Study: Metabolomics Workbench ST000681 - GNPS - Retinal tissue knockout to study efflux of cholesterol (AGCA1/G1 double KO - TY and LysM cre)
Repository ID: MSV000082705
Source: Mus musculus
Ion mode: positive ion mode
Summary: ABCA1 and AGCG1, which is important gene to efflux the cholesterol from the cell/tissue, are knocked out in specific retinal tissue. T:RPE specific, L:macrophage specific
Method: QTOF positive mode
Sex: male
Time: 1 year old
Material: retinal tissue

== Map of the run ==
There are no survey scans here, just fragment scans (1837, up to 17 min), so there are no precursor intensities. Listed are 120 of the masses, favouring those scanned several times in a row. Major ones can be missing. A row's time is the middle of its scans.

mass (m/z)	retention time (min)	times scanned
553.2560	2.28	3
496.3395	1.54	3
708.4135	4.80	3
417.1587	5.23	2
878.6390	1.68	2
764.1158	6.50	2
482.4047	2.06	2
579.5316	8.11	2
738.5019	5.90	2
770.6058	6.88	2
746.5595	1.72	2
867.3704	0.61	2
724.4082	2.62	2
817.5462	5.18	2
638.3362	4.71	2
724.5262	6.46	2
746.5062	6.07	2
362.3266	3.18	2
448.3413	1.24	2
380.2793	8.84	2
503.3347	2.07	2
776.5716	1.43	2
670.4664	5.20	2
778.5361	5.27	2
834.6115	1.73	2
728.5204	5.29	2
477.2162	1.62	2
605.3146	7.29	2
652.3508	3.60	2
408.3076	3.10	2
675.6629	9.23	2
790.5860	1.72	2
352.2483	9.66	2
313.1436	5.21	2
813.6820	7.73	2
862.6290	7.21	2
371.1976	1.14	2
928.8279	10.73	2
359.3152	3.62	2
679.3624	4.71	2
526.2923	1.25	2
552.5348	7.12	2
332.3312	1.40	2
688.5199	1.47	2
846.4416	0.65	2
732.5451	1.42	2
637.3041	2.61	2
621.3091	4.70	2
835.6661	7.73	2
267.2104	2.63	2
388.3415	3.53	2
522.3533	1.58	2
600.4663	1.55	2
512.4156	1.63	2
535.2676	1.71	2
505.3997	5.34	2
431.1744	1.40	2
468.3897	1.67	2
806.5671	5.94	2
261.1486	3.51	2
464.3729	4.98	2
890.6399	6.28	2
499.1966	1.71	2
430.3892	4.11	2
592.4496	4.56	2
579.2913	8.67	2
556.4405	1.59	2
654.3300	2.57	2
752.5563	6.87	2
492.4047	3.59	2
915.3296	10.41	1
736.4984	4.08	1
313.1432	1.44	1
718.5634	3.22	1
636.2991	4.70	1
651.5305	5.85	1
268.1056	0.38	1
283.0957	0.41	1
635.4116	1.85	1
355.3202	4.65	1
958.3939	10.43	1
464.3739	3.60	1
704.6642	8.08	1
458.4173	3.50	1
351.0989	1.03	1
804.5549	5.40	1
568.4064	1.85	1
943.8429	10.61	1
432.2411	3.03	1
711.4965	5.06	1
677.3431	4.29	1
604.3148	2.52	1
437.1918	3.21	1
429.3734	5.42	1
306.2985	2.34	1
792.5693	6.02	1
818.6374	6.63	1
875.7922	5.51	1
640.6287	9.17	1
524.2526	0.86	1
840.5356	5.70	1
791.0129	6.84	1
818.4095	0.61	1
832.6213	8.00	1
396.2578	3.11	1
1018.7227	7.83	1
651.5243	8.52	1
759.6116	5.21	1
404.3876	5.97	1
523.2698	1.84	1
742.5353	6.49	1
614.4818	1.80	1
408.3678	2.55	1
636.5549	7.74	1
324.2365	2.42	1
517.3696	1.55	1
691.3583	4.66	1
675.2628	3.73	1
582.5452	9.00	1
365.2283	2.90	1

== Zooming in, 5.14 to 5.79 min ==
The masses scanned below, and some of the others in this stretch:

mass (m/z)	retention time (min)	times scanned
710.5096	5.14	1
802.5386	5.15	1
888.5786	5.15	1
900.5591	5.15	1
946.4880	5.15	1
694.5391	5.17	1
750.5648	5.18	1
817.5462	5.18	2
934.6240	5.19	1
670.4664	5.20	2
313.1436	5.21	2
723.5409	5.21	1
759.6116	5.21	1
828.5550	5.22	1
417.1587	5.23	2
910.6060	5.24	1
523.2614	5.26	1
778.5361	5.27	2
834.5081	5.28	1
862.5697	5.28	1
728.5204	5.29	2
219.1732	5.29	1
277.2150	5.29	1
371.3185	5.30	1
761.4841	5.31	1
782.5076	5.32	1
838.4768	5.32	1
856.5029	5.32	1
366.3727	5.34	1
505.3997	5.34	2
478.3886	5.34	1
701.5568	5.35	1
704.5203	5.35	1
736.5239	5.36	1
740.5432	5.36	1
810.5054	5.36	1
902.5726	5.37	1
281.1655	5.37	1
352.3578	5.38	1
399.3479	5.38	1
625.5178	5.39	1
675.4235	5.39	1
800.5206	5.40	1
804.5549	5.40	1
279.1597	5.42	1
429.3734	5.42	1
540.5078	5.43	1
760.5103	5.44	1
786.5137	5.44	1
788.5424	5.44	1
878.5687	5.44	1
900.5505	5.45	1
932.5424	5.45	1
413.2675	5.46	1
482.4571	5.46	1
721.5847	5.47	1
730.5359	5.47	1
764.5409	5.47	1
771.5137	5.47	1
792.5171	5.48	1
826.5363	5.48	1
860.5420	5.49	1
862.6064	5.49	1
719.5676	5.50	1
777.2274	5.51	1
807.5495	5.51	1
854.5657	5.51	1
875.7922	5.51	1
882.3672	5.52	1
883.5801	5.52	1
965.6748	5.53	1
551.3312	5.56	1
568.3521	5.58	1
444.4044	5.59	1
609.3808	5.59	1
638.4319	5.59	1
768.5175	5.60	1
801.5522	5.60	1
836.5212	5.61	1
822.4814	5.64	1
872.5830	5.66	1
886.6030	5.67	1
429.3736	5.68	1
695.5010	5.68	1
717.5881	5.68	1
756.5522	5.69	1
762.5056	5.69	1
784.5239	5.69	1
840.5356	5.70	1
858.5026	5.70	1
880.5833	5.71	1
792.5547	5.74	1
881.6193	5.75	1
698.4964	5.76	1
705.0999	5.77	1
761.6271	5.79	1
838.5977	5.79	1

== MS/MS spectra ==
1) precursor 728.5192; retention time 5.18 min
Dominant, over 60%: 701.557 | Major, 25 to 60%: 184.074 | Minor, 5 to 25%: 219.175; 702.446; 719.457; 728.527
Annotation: Tentative composition C40H75NO8P+. Much of the strong signal is not assigned to this ion.

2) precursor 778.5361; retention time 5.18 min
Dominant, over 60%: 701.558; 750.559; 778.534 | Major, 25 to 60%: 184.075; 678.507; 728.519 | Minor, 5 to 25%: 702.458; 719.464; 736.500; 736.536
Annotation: Tentative composition C44H77NO8P+.

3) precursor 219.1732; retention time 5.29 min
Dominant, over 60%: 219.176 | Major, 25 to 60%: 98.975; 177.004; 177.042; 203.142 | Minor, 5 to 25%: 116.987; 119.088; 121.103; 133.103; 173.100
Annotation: Tentative composition C15H23O+. Much of the strong signal is not assigned to this ion.

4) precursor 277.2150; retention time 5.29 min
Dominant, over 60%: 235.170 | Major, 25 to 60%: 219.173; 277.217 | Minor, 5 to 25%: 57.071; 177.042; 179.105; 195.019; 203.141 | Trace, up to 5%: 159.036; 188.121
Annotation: Likely formula C18H28O2 ([M+H]+, ion C18H29O2+). This scan alone may not settle the call. Confidence 0.91.
Assigned peaks: 277.217 C18H29O2+ precursor; 235.170 C15H23O2+ loss of C3H6

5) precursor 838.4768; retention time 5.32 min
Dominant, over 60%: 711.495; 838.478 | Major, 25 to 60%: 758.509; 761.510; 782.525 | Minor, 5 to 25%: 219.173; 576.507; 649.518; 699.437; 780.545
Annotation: Tentative composition C48H69KN3O7+. This ion alone may not settle the call. Confidence 0.70.
Assigned peaks: 838.478 C48H69KN3O7+ precursor; 576.507 C39H64N2O+•

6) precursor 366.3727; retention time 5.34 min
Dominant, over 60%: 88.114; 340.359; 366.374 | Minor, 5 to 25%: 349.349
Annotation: Ion formula C24H48NO+; adduct and structure open. Confidence 0.99.
Assigned peaks: 366.374 C24H48NO+ precursor; 349.349 C24H45O+ loss of NH3; 340.359 C22H46NO+ loss of C2H2

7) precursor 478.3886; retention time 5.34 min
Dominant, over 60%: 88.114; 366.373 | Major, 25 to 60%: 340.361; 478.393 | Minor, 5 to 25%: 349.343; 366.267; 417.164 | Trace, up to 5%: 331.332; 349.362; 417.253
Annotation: Tentative composition C29H52NO4+. This scan alone may not settle the call. Much of the strong signal is not assigned to this ion.

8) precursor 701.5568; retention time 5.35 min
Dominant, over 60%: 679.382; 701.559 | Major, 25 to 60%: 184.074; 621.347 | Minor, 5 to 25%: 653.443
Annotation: Level 3: SM 34:2;O2 | C39H77N2O6P | [M+H]+. Sum composition; the individual chains are not resolved.
Assigned peaks: 701.559 C39H78N2O6P+ precursor; 184.074 C5H15NO4P+

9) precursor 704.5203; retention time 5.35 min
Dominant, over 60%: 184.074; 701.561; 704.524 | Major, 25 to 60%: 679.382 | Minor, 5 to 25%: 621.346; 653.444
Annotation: Lipid: PC 30:1 (C38H74NO8P, [M+H]+).
Assigned peaks: 704.524 C38H75NO8P+ precursor; 184.074 C5H15NO4P+

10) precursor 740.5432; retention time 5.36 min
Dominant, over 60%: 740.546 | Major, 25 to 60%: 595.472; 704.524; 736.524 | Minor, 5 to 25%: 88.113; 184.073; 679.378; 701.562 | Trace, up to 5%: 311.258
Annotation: Mass differences fit 2 H2O to 704.524. Small ions: 88.113 C5H14N+. No confident formula. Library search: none.

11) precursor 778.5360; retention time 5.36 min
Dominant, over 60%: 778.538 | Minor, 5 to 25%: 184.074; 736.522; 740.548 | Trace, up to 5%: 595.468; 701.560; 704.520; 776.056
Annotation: PC 36:6, C44H76NO8P, [M+H]+; phosphatidylcholine by its class-specific fragments. Sum composition; the individual chains are not resolved.
Assigned peaks: 778.538 C44H77NO8P+ precursor; 184.074 C5H15NO4P+

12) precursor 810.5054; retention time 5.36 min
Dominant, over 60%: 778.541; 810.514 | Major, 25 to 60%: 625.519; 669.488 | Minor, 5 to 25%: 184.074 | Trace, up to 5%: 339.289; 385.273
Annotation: Tentative composition C47H73NO8P+.

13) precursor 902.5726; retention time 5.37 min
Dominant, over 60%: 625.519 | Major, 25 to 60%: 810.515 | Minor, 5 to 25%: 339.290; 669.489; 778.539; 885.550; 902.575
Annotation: Ion formula C47H85NO13P+; adduct and structure open. Confidence 1.00. Likely class: Glycerophospholipids.
Assigned peaks: 902.575 C47H85NO13P+ precursor; 885.550 C47H82O13P+ loss of NH3; 810.515 C40H77NO13P+ loss of C7H8; 778.539 C44H77NO8P+; 669.489 C38H70O7P+; 339.290 C21H39O3+

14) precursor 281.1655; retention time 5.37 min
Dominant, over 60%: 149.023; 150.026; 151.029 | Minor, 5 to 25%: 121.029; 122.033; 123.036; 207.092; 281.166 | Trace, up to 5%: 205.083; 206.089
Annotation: Tentative composition C16H23O4+. What was isolated is the M+2 isotope of that ion.

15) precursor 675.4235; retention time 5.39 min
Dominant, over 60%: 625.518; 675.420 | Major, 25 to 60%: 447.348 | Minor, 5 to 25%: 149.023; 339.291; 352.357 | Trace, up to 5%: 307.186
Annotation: Tentative composition C40H60NaO7+. This ion alone may not settle the call. Much of the strong signal is not assigned to this ion.

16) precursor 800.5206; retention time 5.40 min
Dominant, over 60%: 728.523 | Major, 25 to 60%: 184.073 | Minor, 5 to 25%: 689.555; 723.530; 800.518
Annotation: Probably PC 36:6, C44H76NO8P, as [M+Na]+. This ion alone may not settle the call. Confidence 0.71.
Assigned peaks: 800.518 C44H76NNaO8P+ precursor; 723.530 C42H76O7P+ loss of C2NNaO

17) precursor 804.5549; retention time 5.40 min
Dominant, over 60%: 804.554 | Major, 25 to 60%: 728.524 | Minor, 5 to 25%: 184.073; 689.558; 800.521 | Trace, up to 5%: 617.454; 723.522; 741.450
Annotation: Level 3: PC 38:7 | C46H78NO8P | [M+H]+. Only the total of carbons and double bonds is known.
Assigned peaks: 804.554 C46H79NO8P+ precursor; 728.524 C40H75NO8P+ loss of C6H4; 617.454 C34H66O7P+; 184.073 C5H15NO4P+

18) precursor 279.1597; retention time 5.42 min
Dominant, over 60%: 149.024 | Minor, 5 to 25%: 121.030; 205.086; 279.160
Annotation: Ion formula C16H23O4+; adduct and structure open. Confidence 1.00. Likely class: Benzene and substituted derivatives. Possibly formed in the source.
Assigned peaks: 279.160 C16H23O4+ precursor; 205.086 C12H13O3+ loss of C4H10O; 149.024 C8H5O3+; 121.030 C7H5O2+

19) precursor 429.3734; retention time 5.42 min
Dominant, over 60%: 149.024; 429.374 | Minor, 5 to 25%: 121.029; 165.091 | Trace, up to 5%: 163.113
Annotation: Tentative composition C29H49O2+. This scan alone may not settle the call.

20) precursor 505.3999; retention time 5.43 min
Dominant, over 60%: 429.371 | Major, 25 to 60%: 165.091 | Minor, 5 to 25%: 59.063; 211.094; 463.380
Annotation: Candidate ion formulas, none certain: C30H53N2O4+ 0.29. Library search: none.

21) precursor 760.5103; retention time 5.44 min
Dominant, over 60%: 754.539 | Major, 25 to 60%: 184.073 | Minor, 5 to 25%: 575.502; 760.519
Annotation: Ion formula C40H75NO10P+; adduct and structure open. Much of the strong signal is not assigned to this ion.

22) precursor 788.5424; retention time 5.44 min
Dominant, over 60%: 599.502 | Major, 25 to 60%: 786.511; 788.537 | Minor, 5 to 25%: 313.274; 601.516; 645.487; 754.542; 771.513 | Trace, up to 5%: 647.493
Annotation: Lipid: PG 36:4 (C42H75O10P, [M+NH4]+).
Assigned peaks: 788.537 C42H79NO10P+ precursor; 645.487 C36H70O7P+; 599.502 C39H67O4+; 313.274 C19H37O3+

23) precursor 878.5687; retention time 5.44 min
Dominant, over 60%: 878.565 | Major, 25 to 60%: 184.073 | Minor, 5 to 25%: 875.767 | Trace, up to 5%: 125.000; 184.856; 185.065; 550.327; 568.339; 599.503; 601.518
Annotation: phosphatidylcholine; PC 44:12; C52H80NO8P; [M+H]+.
Assigned peaks: 878.565 C52H81NO8P+ precursor; 601.518 C39H69O4+; 599.503 C39H67O4+; 568.339 C30H51NO7P+; 550.327 C30H49NO6P+; 184.073 C5H15NO4P+; 125.000 C2H6O4P+

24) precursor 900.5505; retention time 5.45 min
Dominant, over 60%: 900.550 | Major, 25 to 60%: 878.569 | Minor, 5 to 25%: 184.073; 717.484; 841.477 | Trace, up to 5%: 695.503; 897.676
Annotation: Comes out with scan 23, and together they fit one molecule, C52H80NO8P, as [M+H]+ there and [M+Na]+ here. That would make the ion C52H80NNaO8P+.
Assigned peaks: 900.550 C52H80NNaO8P+ precursor; 841.477 C49H71NaO8P+ loss of C3H9N

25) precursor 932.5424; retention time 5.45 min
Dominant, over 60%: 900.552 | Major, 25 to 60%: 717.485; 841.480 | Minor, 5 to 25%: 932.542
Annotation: Tentative composition C52H80NNaO10P+. This ion alone may not settle the call.

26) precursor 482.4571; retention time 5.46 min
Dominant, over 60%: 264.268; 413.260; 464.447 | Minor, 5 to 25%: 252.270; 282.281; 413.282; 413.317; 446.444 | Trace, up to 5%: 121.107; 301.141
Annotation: Lipid: Cer 18:1;O2/12:0 (C30H59NO3, [M+H]+).
Assigned peaks: 464.447 C30H58NO2+ loss of H2O; 282.281 C18H36NO+; 264.268 C18H34N+; 252.270 C17H34N+

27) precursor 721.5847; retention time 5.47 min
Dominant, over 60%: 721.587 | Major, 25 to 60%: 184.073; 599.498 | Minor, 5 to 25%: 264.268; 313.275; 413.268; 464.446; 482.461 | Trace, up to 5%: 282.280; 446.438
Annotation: Tentative composition C39H82N2O7P+. This scan alone may not settle the call. Confidence 0.67.
Assigned peaks: 721.587 C39H82N2O7P+ precursor; 464.446 C30H58NO2+; 413.268 C19H42O7P+; 313.275 C19H37O3+; 282.280 C18H36NO+; 264.268 C18H34N+; 184.073 C5H15NO4P+

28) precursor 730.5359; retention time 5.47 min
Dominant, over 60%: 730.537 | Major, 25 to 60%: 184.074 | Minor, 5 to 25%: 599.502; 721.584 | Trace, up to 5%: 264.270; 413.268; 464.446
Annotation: PC 32:2, C40H76NO8P, [M+H]+; phosphatidylcholine by its class-specific fragments.
Assigned peaks: 730.537 C40H77NO8P+ precursor; 599.502 C39H67O4+; 464.446 C30H58NO2+; 413.268 C19H42O7P+; 264.270 C18H34N+; 184.074 C5H15NO4P+

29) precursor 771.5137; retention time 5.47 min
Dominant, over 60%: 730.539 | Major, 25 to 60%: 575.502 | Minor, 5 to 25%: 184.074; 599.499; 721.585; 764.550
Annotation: Comes out with scan 22, and the two masses fit one molecule, C42H75O10P, as [M+NH4]+ there and [M+H]+ here. The ion is then C42H76O10P+.

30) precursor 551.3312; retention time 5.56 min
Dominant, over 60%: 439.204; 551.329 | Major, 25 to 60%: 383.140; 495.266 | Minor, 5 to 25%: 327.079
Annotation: Tentative composition C34H48O4P+. This scan alone may not settle the call. Confidence 0.77.
Assigned peaks: 551.329 C34H48O4P+ precursor; 495.266 C30H40O4P+ loss of C4H8; 439.204 C26H32O4P+; 383.140 C22H24O4P+; 327.079 C18H16O4P+
Structure candidates for C34H47O4P [M+H]+, most likely first: bis(2,4-ditert-butylphenyl) phenyl phosphate, CC(C)(C)c1ccc(OP(=O)(Oc2ccccc2)Oc2ccc(C(C)(C)C)cc2C(C)(C)C)c(C(C)(C)C)c1, p=39%; none of these, p=61%

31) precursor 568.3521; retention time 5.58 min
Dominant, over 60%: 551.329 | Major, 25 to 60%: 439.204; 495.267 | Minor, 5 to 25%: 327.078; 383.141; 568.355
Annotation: Likely formula C34H47O4P ([M+NH4]+, ion C34H51NO4P+). Confidence 0.90.
Assigned peaks: 568.355 C34H51NO4P+ precursor; 551.329 C34H48O4P+ loss of NH3; 495.267 C30H40O4P+ loss of C4H11N; 439.204 C26H32O4P+; 383.141 C22H24O4P+; 327.078 C18H16O4P+
Structure candidates for C34H47O4P [M+NH4]+, most likely first: bis(2,4-ditert-butylphenyl) phenyl phosphate, CC(C)(C)c1ccc(OP(=O)(Oc2ccccc2)Oc2ccc(C(C)(C)C)cc2C(C)(C)C)c(C(C)(C)C)c1, p=22%; CC(C)(C)c1ccc(OP(=O)(Oc2ccc(C(C)(C)C)cc2)Oc2ccc(C(C)(C)C)cc2C(C)(C)C)cc1 (in silico), p=12%; none of these, p=66%

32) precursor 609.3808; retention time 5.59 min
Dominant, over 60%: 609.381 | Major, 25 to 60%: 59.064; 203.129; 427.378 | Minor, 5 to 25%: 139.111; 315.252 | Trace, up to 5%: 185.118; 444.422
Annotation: Tentative composition C36H54N2O4P+. This ion alone may not settle the call.

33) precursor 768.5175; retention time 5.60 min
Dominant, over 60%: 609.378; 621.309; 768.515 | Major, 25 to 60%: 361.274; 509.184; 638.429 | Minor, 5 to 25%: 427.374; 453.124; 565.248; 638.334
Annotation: Tentative composition C42H75NO9P+.

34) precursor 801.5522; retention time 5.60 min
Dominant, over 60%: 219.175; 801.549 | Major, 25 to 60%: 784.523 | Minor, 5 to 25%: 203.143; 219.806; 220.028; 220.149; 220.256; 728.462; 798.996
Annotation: Tentatively Irganox 3114, CC(C)(C)c1cc(Cn2c(=O)n(Cc3cc(C(C)(C)C)c(O)c(C(C)(C)C)c3)c(=O)n(Cc3cc(C(C)(C)C)c(O)c(C(C)(C)C)c3)c2=O)cc(C(C)(C)C)c1O (C48H69N3O6, [M+NH4]+). Confidence 0.66. Likely class: Benzene and substituted derivatives.
Assigned peaks: 801.549 C48H73N4O6+ precursor; 784.523 C48H70N3O6+ loss of NH3; 728.462 C44H62N3O6+ loss of C4H11N; 219.175 C15H23O+; 203.143 C14H19O+
Structure candidates for C48H69N3O6 [M+NH4]+, most likely first: Irganox 3114, CC(C)(C)c1cc(Cn2c(=O)n(Cc3cc(C(C)(C)C)c(O)c(C(C)(C)C)c3)c(=O)n(Cc3cc(C(C)(C)C)c(O)c(C(C)(C)C)c3)c2=O)cc(C(C)(C)C)c1O, p=66%; none of these, p=34%

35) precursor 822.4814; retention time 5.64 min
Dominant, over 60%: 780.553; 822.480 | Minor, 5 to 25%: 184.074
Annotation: Elutes with scan 34, and the two masses fit one molecule, C48H69N3O6, as [M+NH4]+ there and [M+K]+ here. So this ion is probably C48H69KN3O6+.

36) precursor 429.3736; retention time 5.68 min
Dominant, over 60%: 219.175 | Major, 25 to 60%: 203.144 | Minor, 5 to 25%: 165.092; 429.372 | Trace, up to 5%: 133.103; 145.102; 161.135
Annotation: Ion formula C29H49O2+; adduct and structure open. This scan alone may not settle the call. Confidence 0.92.
Assigned peaks: 429.372 C29H49O2+ precursor; 219.175 C15H23O+; 203.144 C14H19O+; 165.092 C10H13O2+; 145.102 C11H13+

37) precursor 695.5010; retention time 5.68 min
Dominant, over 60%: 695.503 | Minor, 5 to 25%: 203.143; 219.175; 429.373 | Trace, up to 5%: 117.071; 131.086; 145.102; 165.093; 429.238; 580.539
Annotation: Small ions: 145.102 C11H13+, 131.086 C10H11+, 117.071 C9H9+. No confident formula. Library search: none.

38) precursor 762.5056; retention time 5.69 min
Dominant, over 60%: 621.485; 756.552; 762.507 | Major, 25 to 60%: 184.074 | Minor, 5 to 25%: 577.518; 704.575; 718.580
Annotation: Tentative composition C43H73NO8P+.

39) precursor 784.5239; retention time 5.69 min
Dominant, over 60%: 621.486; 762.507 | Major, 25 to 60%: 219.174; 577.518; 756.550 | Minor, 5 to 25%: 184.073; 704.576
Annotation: Tentative composition C48H70N3O6+. This ion alone may not settle the call.

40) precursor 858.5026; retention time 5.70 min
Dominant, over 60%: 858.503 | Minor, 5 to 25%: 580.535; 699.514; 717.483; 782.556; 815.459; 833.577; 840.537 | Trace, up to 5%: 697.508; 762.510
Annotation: Tentative composition C49H74NNaO8P+. This scan alone may not settle the call.

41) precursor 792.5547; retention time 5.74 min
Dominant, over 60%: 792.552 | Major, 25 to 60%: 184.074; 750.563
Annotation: Tentative composition C45H79NO8P+.
Assigned peaks: 792.552 C45H79NO8P+ precursor; 750.563 C44H79O7P+•; 184.074 C5H15NO4P+

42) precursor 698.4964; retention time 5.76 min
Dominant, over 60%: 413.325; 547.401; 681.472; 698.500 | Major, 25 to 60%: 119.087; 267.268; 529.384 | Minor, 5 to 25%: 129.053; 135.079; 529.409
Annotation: Tentative composition C42H68NO7+. Confidence 0.64.
Assigned peaks: 698.500 C42H68NO7+ precursor; 681.472 C42H65O7+ loss of NH3; 547.401 C33H55O6+; 529.409 C30H57O7+; 413.325 C24H45O5+; 267.268 C18H35O+; 119.087 C9H11+
Structure candidates for C42H64O7 [M+NH4]+, most likely first: CCCCCCCCCCCCCCCCCC(=O)OCC(O)C1OC(c2ccc(C)c(C)c2)OC2COC(c3ccc(C)c(C)c3)OC21, p=23%; none of these, p=77%

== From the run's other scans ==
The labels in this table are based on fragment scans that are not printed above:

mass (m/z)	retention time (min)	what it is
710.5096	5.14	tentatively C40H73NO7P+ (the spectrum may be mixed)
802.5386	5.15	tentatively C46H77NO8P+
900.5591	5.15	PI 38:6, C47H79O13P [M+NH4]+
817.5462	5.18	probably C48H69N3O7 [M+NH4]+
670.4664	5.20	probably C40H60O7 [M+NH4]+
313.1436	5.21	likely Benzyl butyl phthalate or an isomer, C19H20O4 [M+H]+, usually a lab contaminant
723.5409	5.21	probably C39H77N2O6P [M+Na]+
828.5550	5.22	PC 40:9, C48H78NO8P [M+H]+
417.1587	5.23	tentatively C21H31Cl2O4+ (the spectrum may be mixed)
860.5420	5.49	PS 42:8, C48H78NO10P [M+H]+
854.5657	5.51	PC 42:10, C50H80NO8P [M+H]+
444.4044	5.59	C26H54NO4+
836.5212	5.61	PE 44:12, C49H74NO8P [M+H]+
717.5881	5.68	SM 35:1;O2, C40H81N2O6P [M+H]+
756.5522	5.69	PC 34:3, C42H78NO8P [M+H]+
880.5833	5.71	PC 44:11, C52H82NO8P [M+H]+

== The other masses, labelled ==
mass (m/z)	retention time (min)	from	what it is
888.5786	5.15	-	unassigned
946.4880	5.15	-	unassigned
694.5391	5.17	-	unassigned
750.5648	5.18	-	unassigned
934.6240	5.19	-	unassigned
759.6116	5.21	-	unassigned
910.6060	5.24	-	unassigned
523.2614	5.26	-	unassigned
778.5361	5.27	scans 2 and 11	PC 36:6, C44H76NO8P [M+H]+
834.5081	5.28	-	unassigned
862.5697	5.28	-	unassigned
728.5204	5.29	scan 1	tentatively C40H75NO8P+ (the spectrum may be mixed)
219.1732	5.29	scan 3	tentatively C15H23O+ (the spectrum may be mixed)
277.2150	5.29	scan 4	probably C18H28O2 [M+H]+
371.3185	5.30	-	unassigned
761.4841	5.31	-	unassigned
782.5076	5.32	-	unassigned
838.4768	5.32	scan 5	tentatively C48H69KN3O7+
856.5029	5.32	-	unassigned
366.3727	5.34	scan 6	C24H48NO+
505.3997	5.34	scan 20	unassigned
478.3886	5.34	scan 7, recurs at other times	tentatively C29H52NO4+ (the spectrum may be mixed) (perhaps background, or a peak's tail)
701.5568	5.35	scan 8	SM 34:2;O2, C39H77N2O6P [M+H]+
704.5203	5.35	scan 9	PC 30:1, C38H74NO8P [M+H]+
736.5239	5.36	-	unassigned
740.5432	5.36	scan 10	unassigned
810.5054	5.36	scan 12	tentatively C47H73NO8P+
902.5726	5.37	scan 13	C47H85NO13P+
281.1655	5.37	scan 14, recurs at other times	perhaps an isotope peak of C16H23O4+ (perhaps background, or a peak's tail)
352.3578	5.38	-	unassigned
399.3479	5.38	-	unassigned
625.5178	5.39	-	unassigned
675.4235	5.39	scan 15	tentatively C40H60NaO7+ (the spectrum may be mixed)
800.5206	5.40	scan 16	likely PC 36:6, C44H76NO8P [M+Na]+
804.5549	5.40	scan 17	PC 38:7, C46H78NO8P [M+H]+
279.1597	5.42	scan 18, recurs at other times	C16H23O4+ (perhaps background, or a peak's tail)
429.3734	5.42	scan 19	tentatively C29H49O2+
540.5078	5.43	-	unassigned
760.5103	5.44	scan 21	probably C40H75NO10P+ (the spectrum may be mixed)
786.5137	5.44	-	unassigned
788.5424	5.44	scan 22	PG 36:4 or its isomer BMP, C42H75O10P [M+NH4]+
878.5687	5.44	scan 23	PC 44:12, C52H80NO8P [M+H]+
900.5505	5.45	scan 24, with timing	probably [M+Na]+ of the molecule that gives 878.5687 (PC 44:12)
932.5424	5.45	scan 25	tentatively C52H80NNaO10P+
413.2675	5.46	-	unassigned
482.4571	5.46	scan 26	Cer 18:1;O2/12:0, C30H59NO3 [M+H]+
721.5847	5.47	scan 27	tentatively C39H82N2O7P+
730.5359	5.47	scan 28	PC 32:2, C40H76NO8P [M+H]+
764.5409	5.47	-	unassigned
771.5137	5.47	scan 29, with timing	probably [M+H]+ of the molecule that gives 788.5424 (PG 36:4 or its isomer BMP)
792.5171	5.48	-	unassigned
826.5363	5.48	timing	probably [M+Na]+ of the molecule that gives 804.5549 (PC 38:7)
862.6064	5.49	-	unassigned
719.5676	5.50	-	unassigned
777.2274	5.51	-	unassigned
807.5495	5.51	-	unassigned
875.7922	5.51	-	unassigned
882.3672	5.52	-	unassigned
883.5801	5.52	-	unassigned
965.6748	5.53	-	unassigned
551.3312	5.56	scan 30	tentatively C34H48O4P+
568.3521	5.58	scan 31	probably C34H47O4P [M+NH4]+
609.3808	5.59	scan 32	tentatively C36H54N2O4P+
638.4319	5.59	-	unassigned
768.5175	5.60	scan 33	tentatively C42H75NO9P+
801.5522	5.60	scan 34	tentatively Irganox 3114, C48H69N3O6 [M+NH4]+, usually a lab contaminant
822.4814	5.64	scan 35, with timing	probably [M+K]+ of the molecule that gives 801.5522 (tentatively Irganox 3114), usually a lab contaminant
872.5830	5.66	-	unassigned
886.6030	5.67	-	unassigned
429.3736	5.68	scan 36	probably C29H49O2+
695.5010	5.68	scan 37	unassigned
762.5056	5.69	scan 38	tentatively C43H73NO8P+
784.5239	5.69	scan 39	tentatively C48H70N3O6+
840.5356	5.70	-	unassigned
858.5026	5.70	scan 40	tentatively C49H74NNaO8P+
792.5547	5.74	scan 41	tentatively C45H79NO8P+
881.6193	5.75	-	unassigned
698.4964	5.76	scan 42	tentatively C42H68NO7+
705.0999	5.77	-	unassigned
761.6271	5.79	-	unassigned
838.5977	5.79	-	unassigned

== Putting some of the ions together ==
- At 5.40 min, 2 masses probably come from one molecule, PC 38:7 (C46H78NO8P): 804.5549 [M+H]+ and 826.5363 [M+Na]+.
- At 5.44 min, 2 masses probably come from one molecule, PG 36:4 or its isomer BMP (C42H75O10P): 788.5424 [M+NH4]+ and 771.5137 [M+H]+.
- At 5.44 min, 2 masses probably come from one molecule, PC 44:12 (C52H80NO8P): 878.5687 [M+H]+ and 900.5505 [M+Na]+.
- At 5.60 min, 2 masses probably come from one molecule, tentatively Irganox 3114 (C48H69N3O6), usually a lab contaminant: 801.5522 [M+NH4]+ and 822.4814 [M+K]+.